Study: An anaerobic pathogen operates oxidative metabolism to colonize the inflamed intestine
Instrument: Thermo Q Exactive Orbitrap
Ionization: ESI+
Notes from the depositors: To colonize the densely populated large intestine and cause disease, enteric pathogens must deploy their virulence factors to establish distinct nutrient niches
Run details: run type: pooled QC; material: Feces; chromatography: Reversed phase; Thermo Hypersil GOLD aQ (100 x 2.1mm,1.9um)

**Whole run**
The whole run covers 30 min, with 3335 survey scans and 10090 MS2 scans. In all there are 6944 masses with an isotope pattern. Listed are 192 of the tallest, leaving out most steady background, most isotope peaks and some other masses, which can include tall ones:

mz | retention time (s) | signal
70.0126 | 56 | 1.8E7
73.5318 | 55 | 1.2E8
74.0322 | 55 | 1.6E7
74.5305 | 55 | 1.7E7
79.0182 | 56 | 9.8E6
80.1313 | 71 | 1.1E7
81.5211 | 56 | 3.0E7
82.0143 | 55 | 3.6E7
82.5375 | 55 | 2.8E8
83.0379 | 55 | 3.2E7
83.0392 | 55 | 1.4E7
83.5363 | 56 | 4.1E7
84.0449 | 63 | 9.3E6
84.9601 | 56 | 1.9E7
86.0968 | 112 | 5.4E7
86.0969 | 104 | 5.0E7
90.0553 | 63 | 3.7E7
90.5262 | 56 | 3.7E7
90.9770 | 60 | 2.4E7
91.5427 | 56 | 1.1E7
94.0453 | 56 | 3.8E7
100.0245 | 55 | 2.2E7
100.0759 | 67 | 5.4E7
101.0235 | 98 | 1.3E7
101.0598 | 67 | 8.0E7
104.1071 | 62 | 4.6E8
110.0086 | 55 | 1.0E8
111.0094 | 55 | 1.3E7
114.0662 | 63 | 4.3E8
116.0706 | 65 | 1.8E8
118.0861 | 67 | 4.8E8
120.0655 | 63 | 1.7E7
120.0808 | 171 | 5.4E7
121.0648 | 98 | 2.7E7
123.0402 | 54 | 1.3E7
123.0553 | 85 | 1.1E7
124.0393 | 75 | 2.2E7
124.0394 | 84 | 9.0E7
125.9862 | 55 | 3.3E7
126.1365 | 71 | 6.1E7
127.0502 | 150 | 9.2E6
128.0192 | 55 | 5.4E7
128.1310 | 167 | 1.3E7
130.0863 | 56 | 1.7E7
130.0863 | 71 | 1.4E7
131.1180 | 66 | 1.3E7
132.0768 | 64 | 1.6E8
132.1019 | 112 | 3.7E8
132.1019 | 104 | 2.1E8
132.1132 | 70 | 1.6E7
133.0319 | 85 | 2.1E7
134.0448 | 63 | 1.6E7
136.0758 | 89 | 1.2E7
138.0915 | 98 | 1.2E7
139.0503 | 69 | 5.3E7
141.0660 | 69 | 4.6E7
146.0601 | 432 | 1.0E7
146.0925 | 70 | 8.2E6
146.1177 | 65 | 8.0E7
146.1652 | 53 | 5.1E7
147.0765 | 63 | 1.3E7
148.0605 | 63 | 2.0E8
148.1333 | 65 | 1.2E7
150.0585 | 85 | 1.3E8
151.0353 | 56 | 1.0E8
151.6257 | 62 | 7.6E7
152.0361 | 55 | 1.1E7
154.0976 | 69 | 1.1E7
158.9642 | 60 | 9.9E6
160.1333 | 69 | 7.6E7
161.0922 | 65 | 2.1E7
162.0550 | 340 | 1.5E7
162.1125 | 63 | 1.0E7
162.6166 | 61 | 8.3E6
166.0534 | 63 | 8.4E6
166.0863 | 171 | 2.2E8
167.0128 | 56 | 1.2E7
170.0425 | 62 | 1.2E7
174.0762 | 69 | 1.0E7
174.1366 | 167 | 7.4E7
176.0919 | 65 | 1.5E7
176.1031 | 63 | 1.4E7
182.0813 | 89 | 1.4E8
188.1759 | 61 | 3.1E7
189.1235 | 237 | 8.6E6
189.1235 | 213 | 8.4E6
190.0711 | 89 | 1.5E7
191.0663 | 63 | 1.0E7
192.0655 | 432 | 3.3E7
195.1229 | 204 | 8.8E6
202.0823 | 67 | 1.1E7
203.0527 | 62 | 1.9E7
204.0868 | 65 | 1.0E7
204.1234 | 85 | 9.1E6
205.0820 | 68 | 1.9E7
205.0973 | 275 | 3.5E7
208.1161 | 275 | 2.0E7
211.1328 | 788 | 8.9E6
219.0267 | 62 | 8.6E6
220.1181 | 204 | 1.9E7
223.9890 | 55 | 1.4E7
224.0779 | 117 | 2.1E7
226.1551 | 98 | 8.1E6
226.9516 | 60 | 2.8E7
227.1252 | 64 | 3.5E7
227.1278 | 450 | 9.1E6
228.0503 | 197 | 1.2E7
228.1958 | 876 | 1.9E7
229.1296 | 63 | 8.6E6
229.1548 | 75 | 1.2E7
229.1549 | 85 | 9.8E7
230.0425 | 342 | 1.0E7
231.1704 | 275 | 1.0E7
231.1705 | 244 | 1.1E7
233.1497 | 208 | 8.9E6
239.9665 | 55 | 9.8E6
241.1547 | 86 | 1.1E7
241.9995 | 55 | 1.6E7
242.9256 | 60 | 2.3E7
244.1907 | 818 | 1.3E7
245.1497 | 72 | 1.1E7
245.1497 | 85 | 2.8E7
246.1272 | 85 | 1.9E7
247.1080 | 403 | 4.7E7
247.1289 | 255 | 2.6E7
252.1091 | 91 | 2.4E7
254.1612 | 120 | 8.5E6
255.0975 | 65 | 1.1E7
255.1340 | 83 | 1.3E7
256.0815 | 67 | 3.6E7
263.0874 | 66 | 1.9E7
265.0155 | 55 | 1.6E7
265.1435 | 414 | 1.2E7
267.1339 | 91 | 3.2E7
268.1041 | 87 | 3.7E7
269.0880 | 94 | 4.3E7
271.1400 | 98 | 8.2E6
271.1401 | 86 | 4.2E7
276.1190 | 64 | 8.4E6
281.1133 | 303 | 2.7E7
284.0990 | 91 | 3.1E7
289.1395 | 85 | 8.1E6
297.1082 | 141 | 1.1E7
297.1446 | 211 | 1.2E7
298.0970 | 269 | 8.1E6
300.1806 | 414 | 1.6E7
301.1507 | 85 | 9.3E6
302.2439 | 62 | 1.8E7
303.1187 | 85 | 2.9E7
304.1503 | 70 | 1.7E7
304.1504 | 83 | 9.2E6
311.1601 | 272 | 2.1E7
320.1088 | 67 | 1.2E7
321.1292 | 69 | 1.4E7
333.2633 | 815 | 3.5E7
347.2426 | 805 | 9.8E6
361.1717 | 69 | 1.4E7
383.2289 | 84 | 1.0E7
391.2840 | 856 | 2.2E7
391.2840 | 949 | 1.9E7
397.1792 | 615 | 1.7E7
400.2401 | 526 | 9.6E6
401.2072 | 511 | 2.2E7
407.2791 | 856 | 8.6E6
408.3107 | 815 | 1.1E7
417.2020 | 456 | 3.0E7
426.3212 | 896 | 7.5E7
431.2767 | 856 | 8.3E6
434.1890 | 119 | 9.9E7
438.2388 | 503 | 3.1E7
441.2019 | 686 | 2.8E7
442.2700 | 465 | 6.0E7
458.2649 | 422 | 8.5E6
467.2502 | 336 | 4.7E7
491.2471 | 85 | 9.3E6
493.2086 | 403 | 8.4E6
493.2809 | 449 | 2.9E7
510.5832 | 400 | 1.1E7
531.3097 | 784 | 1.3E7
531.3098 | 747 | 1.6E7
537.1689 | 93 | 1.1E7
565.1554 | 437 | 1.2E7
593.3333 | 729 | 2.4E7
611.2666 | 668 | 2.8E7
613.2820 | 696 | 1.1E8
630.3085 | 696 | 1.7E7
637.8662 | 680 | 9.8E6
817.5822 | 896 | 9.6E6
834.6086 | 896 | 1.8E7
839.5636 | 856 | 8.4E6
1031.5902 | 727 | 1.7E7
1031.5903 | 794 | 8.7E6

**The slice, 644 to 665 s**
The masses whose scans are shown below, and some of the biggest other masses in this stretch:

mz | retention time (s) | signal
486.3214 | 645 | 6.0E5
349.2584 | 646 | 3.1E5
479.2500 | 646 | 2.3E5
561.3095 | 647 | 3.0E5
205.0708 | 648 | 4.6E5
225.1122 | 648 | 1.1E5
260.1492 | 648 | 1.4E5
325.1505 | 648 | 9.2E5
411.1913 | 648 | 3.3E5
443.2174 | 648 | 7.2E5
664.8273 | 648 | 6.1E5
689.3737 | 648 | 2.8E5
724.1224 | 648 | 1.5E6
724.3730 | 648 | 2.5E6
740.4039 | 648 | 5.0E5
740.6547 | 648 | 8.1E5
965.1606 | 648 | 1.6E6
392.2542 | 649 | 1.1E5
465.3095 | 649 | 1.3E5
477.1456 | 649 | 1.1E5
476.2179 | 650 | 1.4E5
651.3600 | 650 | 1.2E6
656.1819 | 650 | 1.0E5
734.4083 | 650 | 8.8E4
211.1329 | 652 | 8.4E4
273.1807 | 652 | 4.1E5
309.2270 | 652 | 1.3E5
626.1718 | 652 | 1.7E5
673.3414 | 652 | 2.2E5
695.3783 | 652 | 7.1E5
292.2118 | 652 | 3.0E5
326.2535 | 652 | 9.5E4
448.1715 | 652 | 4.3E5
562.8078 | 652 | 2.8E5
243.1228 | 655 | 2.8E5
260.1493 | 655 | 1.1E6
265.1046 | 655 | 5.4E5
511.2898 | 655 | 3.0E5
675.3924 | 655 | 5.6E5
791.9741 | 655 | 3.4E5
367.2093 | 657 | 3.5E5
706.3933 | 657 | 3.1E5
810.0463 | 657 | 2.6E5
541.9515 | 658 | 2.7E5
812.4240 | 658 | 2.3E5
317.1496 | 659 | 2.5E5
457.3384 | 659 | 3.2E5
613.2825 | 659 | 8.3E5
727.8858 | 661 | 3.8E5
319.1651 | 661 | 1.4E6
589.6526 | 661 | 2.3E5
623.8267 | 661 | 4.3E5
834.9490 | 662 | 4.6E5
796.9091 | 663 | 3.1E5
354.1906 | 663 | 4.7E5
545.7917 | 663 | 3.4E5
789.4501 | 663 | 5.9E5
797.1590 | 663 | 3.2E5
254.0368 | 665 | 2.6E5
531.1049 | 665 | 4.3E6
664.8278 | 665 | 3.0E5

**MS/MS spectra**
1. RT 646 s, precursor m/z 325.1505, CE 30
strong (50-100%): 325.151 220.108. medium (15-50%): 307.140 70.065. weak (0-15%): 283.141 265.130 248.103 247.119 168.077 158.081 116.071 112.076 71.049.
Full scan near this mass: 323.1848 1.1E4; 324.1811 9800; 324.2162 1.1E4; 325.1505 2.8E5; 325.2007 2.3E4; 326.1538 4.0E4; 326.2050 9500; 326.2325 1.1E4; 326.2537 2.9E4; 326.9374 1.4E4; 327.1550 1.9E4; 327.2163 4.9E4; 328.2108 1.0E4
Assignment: Composition C14H21N4O5+; not identified further. (p = 0.99).
Peak formulas, by exact mass: 325.151: C14H21N4O5+ (precursor) | 307.140: C14H19N4O4+ (H2O lost) | 265.130: C12H17N4O3+ (C2H4O2 lost) | 248.103: C12H14N3O3+ (C2H7NO2 lost) | 247.119: C12H15N4O2+ (C2H6O3 lost) | 220.108: C11H14N3O2+ | 168.077: C7H10N3O2+ | 158.081: C7H12NO3+ | 116.071: C5H10NO2+ | 112.076: C6H10NO+ | 70.065: C4H8N+

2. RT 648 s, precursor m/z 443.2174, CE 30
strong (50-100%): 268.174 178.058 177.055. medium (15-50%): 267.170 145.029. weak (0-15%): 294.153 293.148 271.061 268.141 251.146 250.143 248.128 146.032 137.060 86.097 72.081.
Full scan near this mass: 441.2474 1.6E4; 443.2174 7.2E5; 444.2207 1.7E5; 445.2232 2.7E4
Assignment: Composition C24H31N2O6+; not identified further. (p = 0.98).
Peak formulas, by exact mass: 271.061: C15H11O5+ | 267.170: C14H23N2O3+ | 250.143: C14H20NO3+ | 177.055: C10H9O3+ | 145.029: C9H5O2+ | 137.060: C8H9O2+ | 86.097: C5H12N+ | 72.081: C4H10N+

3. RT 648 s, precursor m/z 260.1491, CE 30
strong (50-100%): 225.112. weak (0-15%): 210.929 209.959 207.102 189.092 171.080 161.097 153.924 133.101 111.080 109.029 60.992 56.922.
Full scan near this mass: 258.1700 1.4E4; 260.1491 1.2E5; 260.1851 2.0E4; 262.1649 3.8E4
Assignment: C12H22NO5+; most likely C12H18O5 as [M+NH4]+. No structure assigned. (p = 0.97).
Peak formulas, by exact mass: 225.112: C12H17O4+ (H2O + NH3 lost) | 207.102: C12H15O3+ (2 H2O + NH3 lost) | 189.092: C12H13O2+ | 171.080: C12H11O+ | 161.097: C11H13O+ | 133.101: C10H13+ | 111.080: C7H11O+ | 109.029: C6H5O2+

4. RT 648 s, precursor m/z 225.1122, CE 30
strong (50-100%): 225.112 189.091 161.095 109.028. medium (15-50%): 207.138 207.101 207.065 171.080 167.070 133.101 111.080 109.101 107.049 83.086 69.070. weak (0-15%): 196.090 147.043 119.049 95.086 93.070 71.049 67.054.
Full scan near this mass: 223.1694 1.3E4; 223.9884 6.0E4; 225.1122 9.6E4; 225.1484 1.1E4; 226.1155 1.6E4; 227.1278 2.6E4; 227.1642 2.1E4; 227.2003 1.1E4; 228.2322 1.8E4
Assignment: Comes out with scan 3, which has this ion among its fragments, so it may be a piece formed before the scan. From this scan alone: C12H17O4+; most likely C12H16O4 as [M+H]+. No structure assigned. (p = 0.83).
Peak formulas, by exact mass: 225.112: C12H17O4+ (precursor) | 207.101: C12H15O3+ (H2O lost) | 189.091: C12H13O2+ (2 H2O lost) | 171.080: C12H11O+ (3 H2O lost) | 167.070: C9H11O3+ (C3H6O lost) | 161.095: C11H13O+ (CH2O2 + H2O lost) | 147.043: C9H7O2+ | 133.101: C10H13+ (C2H4O4 lost) | 119.049: C8H7O+ | 111.080: C7H11O+ | 109.101: C8H13+ | 109.028: C6H5O2+ | 107.049: C7H7O+ | 95.086: C7H11+ | 93.070: C7H9+ | 83.086: C6H11+ | 71.049: C4H7O+ | 69.070: C5H9+ | 67.054: C5H7+
Candidates for C12H16O4 [M+H]+, with the chance of each: 7-(2,5-dioxocyclopent-3-en-1-yl)heptanoic acid, O=C(O)CCCCCCC1C(=O)C=CC1=O 37% | not listed 63%

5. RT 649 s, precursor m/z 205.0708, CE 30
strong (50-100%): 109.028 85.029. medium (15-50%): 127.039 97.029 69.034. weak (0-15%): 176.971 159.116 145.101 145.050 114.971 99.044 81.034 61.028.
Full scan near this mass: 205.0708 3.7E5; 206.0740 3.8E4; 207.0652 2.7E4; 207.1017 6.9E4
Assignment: Composition C8H13O6+; not identified further. (p = 1.00).
Peak formulas, by exact mass: 145.050: C6H9O4+ (C2H4O2 lost) | 127.039: C6H7O3+ (C2H6O3 lost) | 109.028: C6H5O2+ | 99.044: C5H7O2+ | 97.029: C5H5O2+ | 85.029: C4H5O2+ | 81.034: C5H5O+ | 69.034: C4H5O+ | 61.028: C2H5O2+

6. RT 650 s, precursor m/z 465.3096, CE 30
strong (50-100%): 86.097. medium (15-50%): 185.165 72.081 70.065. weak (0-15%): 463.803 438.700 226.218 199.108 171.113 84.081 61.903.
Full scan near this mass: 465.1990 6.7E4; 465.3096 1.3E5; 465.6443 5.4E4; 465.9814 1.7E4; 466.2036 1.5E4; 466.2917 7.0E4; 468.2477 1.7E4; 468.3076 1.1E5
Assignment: By mass alone: 171.113 C8H15N2O2+, 86.097 C5H12N+, 84.081 C5H10N+, 72.081 C4H10N+, 70.065 C4H8N+. Tentative formulas, best first: C29H41N2O3+, score 0.11. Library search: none.

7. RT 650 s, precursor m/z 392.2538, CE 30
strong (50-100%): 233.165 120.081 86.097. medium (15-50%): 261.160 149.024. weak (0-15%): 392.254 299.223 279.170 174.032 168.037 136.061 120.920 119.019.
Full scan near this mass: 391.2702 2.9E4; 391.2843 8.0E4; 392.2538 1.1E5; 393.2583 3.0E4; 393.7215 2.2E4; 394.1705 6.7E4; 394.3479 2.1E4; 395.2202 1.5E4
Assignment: Tentatively Phe-Leu-Ile, CCC(C)C(NC(=O)C(CC(C)C)NC(=O)C(N)Cc1ccccc1)C(=O)O or a related isomer (C21H33N3O4, [M+H]+). (p = 0.52). Class: Polypeptides.
Peak formulas, by exact mass: 392.254: C21H34N3O4+ (precursor) | 299.223: C17H31O4+ (C4H3N3 lost) | 279.170: C15H23N2O3+ | 261.160: C15H21N2O2+ | 233.165: C14H21N2O+ | 149.024: C8H5O3+ | 136.061: C4H10NO4+ | 120.081: C8H10N+ | 86.097: C5H12N+

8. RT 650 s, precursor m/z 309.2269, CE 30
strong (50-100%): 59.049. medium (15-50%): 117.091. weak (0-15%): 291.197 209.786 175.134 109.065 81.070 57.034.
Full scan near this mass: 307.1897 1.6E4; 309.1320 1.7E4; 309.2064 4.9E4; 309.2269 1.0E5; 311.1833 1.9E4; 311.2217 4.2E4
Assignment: Composition C15H33O6+; not identified further. (p = 1.00). Class: Organooxygen compounds.
Peak formulas, by exact mass: 175.134: C9H19O3+ | 117.091: C6H13O2+ | 109.065: C7H9O+ | 59.049: C3H7O+ | 57.034: C3H5O+

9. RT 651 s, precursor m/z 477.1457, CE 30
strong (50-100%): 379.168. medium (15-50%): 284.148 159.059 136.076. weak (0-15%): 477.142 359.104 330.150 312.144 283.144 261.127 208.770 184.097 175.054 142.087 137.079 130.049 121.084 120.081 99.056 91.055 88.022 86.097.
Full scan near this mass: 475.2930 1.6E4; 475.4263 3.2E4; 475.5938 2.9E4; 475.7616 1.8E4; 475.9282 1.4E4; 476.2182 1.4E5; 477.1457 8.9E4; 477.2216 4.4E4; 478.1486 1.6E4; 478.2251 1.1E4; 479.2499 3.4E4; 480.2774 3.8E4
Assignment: C19H30N2O8PS+; most likely C19H29N2O8PS as [M+H]+. No structure assigned. (p = 0.93).
Peak formulas, by exact mass: 477.142: C19H30N2O8PS+ (precursor) | 379.168: C19H27N2O4S+ (H3PO4 lost) | 359.104: C11H24N2O7PS+ | 284.148: C18H22NS+ | 283.144: C17H19N2O2+ | 184.097: C9H14NO3+ | 159.059: C6H11N2OS+ | 142.087: C7H12NO2+ | 136.076: C8H10NO+ | 120.081: C8H10N+ | 99.056: C4H7N2O+ | 91.055: C7H7+ | 88.022: C3H6NS+ | 86.097: C5H12N+
Candidates for C19H29N2O8PS [M+H]+, with the chance of each: CC(C)(COP(=O)(O)O)C(O)C(=O)NCCC(=O)NCCSC(=O)Cc1ccccc1 (in silico) 22% | not listed 78%

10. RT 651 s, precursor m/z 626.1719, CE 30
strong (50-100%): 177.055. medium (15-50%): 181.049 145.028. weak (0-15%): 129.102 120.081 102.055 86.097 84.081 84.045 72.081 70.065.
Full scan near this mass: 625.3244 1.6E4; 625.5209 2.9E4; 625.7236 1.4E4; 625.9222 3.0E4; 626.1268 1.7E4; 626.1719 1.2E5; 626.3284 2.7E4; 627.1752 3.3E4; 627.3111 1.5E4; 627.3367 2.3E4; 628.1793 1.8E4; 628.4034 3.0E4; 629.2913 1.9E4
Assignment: C27H32NO16+; most likely C27H28O16 as [M+NH4]+. No structure assigned. (p = 0.75).
Peak formulas, by exact mass: 181.049: C9H9O4+ | 177.055: C10H9O3+ | 145.028: C9H5O2+

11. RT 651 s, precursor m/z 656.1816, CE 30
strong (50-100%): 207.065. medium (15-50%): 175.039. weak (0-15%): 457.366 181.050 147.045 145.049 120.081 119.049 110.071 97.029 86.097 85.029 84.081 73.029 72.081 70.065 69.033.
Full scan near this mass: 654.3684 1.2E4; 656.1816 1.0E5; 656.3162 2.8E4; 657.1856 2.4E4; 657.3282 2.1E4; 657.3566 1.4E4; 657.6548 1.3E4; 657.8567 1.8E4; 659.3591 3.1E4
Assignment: Best ion formula, uncertain: C28H34NO17+. (p = 0.80).
Peak formulas, by exact mass: 207.065: C11H11O4+ | 181.050: C9H9O4+ | 175.039: C10H7O3+ | 147.045: C9H7O2+ | 145.049: C6H9O4+ | 119.049: C8H7O+ | 97.029: C5H5O2+ | 85.029: C4H5O2+

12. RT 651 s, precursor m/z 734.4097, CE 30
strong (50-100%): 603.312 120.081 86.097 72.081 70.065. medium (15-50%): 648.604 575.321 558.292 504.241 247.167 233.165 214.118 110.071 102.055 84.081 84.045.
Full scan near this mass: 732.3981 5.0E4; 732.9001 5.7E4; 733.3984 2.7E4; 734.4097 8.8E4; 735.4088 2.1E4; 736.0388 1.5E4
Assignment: Best ion formula, uncertain: C35H56N7O10+. (p = 0.69).
Peak formulas, by exact mass: 603.312: C29H43N6O8+ | 558.292: C28H40N5O7+ | 504.241: C19H34N7O9+ | 247.167: C12H19N6+ | 233.165: C14H21N2O+ | 214.118: C9H16N3O3+ | 120.081: C8H10N+ | 110.071: C5H8N3+ | 102.055: C4H8NO2+ | 86.097: C5H12N+ | 84.081: C5H10N+ | 84.045: C4H6NO+ | 72.081: C4H10N+ | 70.065: C4H8N+

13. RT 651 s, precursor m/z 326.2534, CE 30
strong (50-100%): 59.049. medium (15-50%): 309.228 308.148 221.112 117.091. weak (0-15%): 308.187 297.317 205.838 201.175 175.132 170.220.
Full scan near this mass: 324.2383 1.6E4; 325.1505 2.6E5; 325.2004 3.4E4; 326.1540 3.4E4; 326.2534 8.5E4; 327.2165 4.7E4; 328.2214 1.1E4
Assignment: Likely PPG (5), CC(O)COC(C)COC(C)COC(C)COC(C)CO or a close isomer (C15H32O6, [M+NH4]+). (p = 0.74). Class: Organooxygen compounds.
Peak formulas, by exact mass: 309.228: C15H33O6+ (NH3 lost) | 175.132: C9H19O3+ | 117.091: C6H13O2+ | 59.049: C3H7O+
Candidates for C15H32O6 [M+NH4]+, with the chance of each: PPG (5), CC(O)COC(C)COC(C)COC(C)COC(C)CO 44% | OCCCOCCCOCCCOCCCOCCCO 6% | not listed 50%

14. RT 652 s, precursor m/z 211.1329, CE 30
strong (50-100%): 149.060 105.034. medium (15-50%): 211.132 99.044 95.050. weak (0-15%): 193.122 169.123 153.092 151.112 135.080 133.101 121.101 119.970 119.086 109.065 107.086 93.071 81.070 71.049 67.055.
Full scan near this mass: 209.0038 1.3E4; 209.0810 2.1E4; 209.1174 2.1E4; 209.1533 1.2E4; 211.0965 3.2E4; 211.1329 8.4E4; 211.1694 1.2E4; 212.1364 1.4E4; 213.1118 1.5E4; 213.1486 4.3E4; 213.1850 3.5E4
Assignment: Composition C12H19O3+; not identified further. (p = 1.00).
Peak formulas, by exact mass: 211.132: C12H19O3+ (precursor) | 193.122: C12H17O2+ (H2O lost) | 169.123: C10H17O2+ (C2H2O lost) | 153.092: C9H13O2+ (C3H6O lost) | 151.112: C10H15O+ (C2H4O2 lost) | 149.060: C9H9O2+ | 135.080: C9H11O+ (C3H8O2 lost) | 133.101: C10H13+ (C2H6O3 lost) | 121.101: C9H13+ (C3H6O3 lost) | 119.086: C9H11+ (C3H8O3 lost) | 109.065: C7H9O+ | 107.086: C8H11+ | 105.034: C7H5O+ | 99.044: C5H7O2+ | 95.050: C6H7O+ | 93.071: C7H9+ | 81.070: C6H9+ | 71.049: C4H7O+ | 67.055: C5H7+

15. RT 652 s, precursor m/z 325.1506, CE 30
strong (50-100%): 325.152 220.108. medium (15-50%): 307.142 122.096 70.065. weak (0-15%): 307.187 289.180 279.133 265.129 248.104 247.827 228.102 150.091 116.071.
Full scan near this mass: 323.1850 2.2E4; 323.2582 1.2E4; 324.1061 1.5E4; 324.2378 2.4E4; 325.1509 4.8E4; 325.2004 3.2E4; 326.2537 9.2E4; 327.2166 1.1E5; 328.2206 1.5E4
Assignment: C14H21N4O5+; most likely C14H20N4O5 as [M+H]+. No structure assigned. (p = 0.84). Class: Carboxylic acids and derivatives.
Peak formulas, by exact mass: 325.152: C14H21N4O5+ (precursor) | 265.129: C12H17N4O3+ (C2H4O2 lost) | 248.104: C12H14N3O3+ (C2H7NO2 lost) | 220.108: C11H14N3O2+ | 150.091: C9H12NO+ | 122.096: C8H12N+ | 116.071: C5H10NO2+ | 70.065: C4H8N+

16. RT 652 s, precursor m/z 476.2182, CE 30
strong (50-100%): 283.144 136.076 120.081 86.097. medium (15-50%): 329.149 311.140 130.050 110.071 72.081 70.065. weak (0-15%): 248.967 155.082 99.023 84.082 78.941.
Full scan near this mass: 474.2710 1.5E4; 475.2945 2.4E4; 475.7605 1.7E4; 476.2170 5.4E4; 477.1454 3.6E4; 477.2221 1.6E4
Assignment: C27H30N3O5+; most likely C27H29N3O5 as [M+H]+. No structure assigned. (p = 0.96).
Peak formulas, by exact mass: 329.149: C18H21N2O4+ | 311.140: C18H19N2O3+ | 283.144: C17H19N2O2+ | 155.082: C7H11N2O2+ | 136.076: C8H10NO+ | 130.050: C5H8NO3+ | 120.081: C8H10N+ | 110.071: C5H8N3+ | 86.097: C5H12N+ | 84.082: C5H10N+ | 72.081: C4H10N+ | 70.065: C4H8N+
Candidates for C27H29N3O5 [M+H]+, with the chance of each: Phe-Tyr-Phe, NC(Cc1ccccc1)C(=O)NC(Cc1ccc(O)cc1)C(=O)NC(Cc1ccccc1)C(=O)O 49% | Tyr-Phe-Phe, NC(Cc1ccc(O)cc1)C(=O)NC(Cc1ccccc1)C(=O)NC(Cc1ccccc1)C(=O)O 13% | Phe-Phe-Tyr, NC(Cc1ccccc1)C(=O)NC(Cc1ccccc1)C(=O)NC(Cc1ccc(O)cc1)C(=O)O 11% | not listed 27%

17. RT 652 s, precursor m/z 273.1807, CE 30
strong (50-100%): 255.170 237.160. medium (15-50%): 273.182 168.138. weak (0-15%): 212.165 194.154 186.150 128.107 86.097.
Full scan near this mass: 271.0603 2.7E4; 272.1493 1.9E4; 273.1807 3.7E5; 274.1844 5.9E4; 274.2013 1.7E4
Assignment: Composition C13H25N2O4+; not identified further. (p = 0.97). Class: Fatty Acyls.
Peak formulas, by exact mass: 273.182: C13H25N2O4+ (precursor) | 255.170: C13H23N2O3+ (H2O lost) | 237.160: C13H21N2O2+ (2 H2O lost) | 212.165: C12H22NO2+ (CH3NO2 lost) | 194.154: C12H20NO+ (CH5NO3 lost) | 186.150: C10H20NO2+ (C3H5NO2 lost) | 168.138: C10H18NO+ | 128.107: C7H14NO+

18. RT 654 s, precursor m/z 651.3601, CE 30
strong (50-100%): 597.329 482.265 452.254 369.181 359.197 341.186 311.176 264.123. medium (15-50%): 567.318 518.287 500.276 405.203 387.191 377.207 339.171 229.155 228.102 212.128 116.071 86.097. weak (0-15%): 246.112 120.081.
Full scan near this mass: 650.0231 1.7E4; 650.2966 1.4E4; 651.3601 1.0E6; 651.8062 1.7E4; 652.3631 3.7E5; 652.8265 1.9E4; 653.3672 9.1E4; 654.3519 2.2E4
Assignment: Best ion formula, uncertain: C32H51N4O10+. (p = 0.64).
Peak formulas, by exact mass: 597.329: C32H45N4O7+ (3 H2O lost) | 518.287: C27H40N3O7+ | 500.276: C27H38N3O6+ | 482.265: C29H38O6+• | 405.203: C21H29N2O6+ | 387.191: C21H27N2O5+ | 377.207: C20H29N2O5+ | 369.181: C21H25N2O4+ | 359.197: C20H27N2O4+ | 341.186: C20H25N2O3+ | 339.171: C20H23N2O3+ | 311.176: C19H23N2O2+ | 264.123: C14H18NO4+ | 246.112: C14H16NO3+ | 229.155: C11H21N2O3+ | 228.102: C14H14NO2+ | 212.128: C11H18NO3+ | 120.081: C8H10N+ | 116.071: C5H10NO2+ | 86.097: C5H12N+

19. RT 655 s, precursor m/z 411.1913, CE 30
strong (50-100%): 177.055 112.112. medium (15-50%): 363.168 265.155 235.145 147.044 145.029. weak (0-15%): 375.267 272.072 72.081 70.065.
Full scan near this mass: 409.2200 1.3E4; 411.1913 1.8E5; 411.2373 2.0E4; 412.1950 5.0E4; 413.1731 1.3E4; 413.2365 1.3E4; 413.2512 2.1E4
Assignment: C23H27N2O5+; most likely C23H26N2O5 as [M+H]+. No structure assigned. (p = 1.00). Class: Cinnamic acids and derivatives.
Peak formulas, by exact mass: 265.155: C14H21N2O3+ | 235.145: C13H19N2O2+ | 177.055: C10H9O3+ | 147.044: C9H7O2+ | 145.029: C9H5O2+ | 112.112: C7H14N+ | 72.081: C4H10N+ | 70.065: C4H8N+
Candidates for C23H26N2O5 [M+H]+, with the chance of each: COc1cc(C=CC(=O)NCCCCNC(=O)C=Cc2ccc(O)cc2)ccc1O 48% | Coumaroyl feruloylputrescine, COc1cc(C=CC(=O)N(CCCCN)C(=O)C=Cc2ccc(O)cc2)ccc1O 4% | not listed 48%

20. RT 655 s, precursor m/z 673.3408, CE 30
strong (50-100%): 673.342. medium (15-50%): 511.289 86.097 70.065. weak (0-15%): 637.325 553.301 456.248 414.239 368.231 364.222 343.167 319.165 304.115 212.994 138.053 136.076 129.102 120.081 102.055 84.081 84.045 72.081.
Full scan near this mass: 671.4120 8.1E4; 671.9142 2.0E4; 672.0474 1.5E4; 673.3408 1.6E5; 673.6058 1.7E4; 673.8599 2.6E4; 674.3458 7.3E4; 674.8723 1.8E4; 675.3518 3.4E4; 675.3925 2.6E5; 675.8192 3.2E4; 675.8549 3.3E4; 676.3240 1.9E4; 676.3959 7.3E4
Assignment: Best ion formula, uncertain: C32H50N4NaO10+. (p = 0.71).
Peak formulas, by exact mass: 673.342: C32H50N4NaO10+ (precursor) | 511.289: C26H40N4NaO5+ | 456.248: C23H35N3NaO5+ | 414.239: C23H32N3O4+ | 368.231: C20H31N3NaO2+ | 319.165: C17H23N2O4+ | 138.053: C5H9NNaO2+ | 136.076: C8H10NO+ | 129.102: C6H13N2O+ | 120.081: C8H10N+ | 102.055: C4H8NO2+ | 86.097: C5H12N+ | 84.081: C5H10N+ | 84.045: C4H6NO+ | 72.081: C4H10N+ | 70.065: C4H8N+

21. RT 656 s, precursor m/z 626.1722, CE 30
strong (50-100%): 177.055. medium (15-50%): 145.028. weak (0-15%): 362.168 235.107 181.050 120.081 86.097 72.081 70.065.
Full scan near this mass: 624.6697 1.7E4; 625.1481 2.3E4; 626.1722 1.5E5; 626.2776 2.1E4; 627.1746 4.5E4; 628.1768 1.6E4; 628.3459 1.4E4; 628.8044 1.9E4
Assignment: C27H32NO16+; most likely C27H28O16 as [M+NH4]+. No structure assigned. (p = 0.75).
Peak formulas, by exact mass: 181.050: C9H9O4+ | 177.055: C10H9O3+ | 145.028: C9H5O2+

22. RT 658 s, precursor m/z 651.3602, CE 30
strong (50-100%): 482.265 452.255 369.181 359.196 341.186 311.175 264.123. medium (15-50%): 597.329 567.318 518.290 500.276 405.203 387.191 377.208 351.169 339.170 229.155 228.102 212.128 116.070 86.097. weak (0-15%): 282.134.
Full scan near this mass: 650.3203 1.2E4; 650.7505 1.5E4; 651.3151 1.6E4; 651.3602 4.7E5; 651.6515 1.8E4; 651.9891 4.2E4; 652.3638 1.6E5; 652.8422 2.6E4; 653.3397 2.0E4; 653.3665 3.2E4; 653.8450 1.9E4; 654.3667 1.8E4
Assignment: Best ion formula, uncertain: C32H51N4O10+. (p = 0.64).
Peak formulas, by exact mass: 597.329: C32H45N4O7+ (3 H2O lost) | 518.290: C30H38N4O4+• | 500.276: C27H38N3O6+ | 452.255: C28H36O5+• | 405.203: C21H29N2O6+ | 387.191: C21H27N2O5+ | 377.208: C20H29N2O5+ | 369.181: C21H25N2O4+ | 359.196: C20H27N2O4+ | 341.186: C20H25N2O3+ | 339.170: C20H23N2O3+ | 311.175: C19H23N2O2+ | 282.134: C14H20NO5+ | 264.123: C14H18NO4+ | 229.155: C11H21N2O3+ | 228.102: C14H14NO2+ | 212.128: C11H18NO3+ | 116.070: C5H10NO2+ | 86.097: C5H12N+

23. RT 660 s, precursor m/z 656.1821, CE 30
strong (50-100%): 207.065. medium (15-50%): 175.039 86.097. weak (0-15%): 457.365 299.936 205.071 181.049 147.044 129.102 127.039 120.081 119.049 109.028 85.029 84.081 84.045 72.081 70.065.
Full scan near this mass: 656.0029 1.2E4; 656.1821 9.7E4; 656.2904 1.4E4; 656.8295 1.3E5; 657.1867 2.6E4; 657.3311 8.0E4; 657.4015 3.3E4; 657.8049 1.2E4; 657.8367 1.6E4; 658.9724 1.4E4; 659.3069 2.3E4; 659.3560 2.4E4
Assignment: Best ion formula, uncertain: C28H34NO17+. (p = 0.80) The spectrum may be mixed.
Peak formulas, by exact mass: 207.065: C11H11O4+ | 205.071: C8H13O6+ | 181.049: C9H9O4+ | 175.039: C10H7O3+ | 147.044: C9H7O2+ | 127.039: C6H7O3+ | 109.028: C6H5O2+ | 85.029: C4H5O2+

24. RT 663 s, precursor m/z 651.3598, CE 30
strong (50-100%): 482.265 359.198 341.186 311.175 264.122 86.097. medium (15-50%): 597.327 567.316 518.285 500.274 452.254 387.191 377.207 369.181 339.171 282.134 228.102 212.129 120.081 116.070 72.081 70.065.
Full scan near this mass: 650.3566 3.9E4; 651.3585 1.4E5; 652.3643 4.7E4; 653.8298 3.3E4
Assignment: Best ion formula, uncertain: C32H51N4O10+. (p = 0.64).
Peak formulas, by exact mass: 597.327: C32H45N4O7+ (3 H2O lost) | 518.285: C27H40N3O7+ | 500.274: C24H40N2O9+• | 482.265: C29H38O6+• | 387.191: C21H27N2O5+ | 377.207: C20H29N2O5+ | 369.181: C21H25N2O4+ | 341.186: C20H25N2O3+ | 339.171: C20H23N2O3+ | 311.175: C19H23N2O2+ | 282.134: C14H20NO5+ | 264.122: C14H18NO4+ | 228.102: C14H14NO2+ | 212.129: C11H18NO3+ | 120.081: C8H10N+ | 116.070: C5H10NO2+ | 86.097: C5H12N+ | 72.081: C4H10N+ | 70.065: C4H8N+

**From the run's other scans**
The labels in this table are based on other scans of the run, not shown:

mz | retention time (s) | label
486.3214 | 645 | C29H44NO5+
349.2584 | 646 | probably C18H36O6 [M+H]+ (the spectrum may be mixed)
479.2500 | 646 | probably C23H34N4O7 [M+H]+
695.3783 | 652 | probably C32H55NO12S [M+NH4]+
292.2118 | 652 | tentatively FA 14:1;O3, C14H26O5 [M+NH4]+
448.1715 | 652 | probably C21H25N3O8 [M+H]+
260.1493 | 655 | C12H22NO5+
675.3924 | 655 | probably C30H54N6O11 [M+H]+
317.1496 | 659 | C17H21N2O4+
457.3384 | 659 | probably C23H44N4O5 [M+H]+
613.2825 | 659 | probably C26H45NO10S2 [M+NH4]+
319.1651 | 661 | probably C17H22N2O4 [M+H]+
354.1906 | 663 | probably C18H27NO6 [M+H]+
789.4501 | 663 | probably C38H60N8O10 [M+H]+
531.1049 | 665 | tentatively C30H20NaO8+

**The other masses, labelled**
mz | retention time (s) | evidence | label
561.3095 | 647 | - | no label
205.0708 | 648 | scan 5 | C8H13O6+
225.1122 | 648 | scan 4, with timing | C12H17O4+, probably an in-source fragment of the molecule that gives 260.1492 (C12H18O5)
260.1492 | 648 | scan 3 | probably C12H18O5 [M+NH4]+
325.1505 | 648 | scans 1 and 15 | probably C14H20N4O5 [M+H]+
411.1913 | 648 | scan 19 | probably C23H26N2O5 [M+H]+
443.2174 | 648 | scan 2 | C24H31N2O6+
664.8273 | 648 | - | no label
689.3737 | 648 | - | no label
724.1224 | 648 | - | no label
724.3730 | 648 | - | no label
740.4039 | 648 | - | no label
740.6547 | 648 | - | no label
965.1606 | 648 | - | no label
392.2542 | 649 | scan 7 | tentatively Phe-Leu-Ile or an isomer, C21H33N3O4 [M+H]+
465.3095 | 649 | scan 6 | no label
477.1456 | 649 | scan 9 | probably C19H29N2O8PS [M+H]+
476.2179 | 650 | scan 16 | probably C27H29N3O5 [M+H]+
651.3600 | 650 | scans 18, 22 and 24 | tentatively C32H51N4O10+
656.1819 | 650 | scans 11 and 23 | tentatively C28H34NO17+
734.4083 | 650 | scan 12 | tentatively C35H56N7O10+
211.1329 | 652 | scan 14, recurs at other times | C12H19O3+ (perhaps background, or a peak's tail)
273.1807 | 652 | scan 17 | C13H25N2O4+
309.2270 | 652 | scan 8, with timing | probably [M+H]+ of the molecule that gives 326.2535 (likely PPG (5) or an isomer), usually a lab contaminant
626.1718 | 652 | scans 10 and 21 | probably C27H28O16 [M+NH4]+
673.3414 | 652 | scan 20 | tentatively C32H50N4NaO10+
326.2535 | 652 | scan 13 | likely PPG (5) or an isomer, C15H32O6 [M+NH4]+, usually a lab contaminant
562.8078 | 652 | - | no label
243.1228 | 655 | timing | probably [M+H]+ of the molecule that gives 260.1493 (C12H18O5)
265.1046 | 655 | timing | probably [M+Na]+ of the molecule that gives 260.1493 (C12H18O5)
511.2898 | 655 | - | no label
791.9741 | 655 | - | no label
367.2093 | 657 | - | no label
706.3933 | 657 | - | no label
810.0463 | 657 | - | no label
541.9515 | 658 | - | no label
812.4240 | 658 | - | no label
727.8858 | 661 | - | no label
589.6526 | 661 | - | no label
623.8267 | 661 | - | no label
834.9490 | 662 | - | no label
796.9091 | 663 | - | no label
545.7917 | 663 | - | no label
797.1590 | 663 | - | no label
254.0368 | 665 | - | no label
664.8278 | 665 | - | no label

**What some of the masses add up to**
- At 648 s, 2 masses probably come from one molecule, C12H18O5: 260.1492 [M+NH4]+ and 225.1122 fragment.
- At 652 s, 2 masses probably come from one molecule, likely PPG (5) or an isomer (C15H32O6), usually a lab contaminant: 326.2535 [M+NH4]+ and 309.2270 [M+H]+.
- At 655 s, 3 masses probably come from one molecule, C12H18O5: 260.1493 [M+NH4]+, 243.1228 [M+H]+ and 265.1046 [M+Na]+.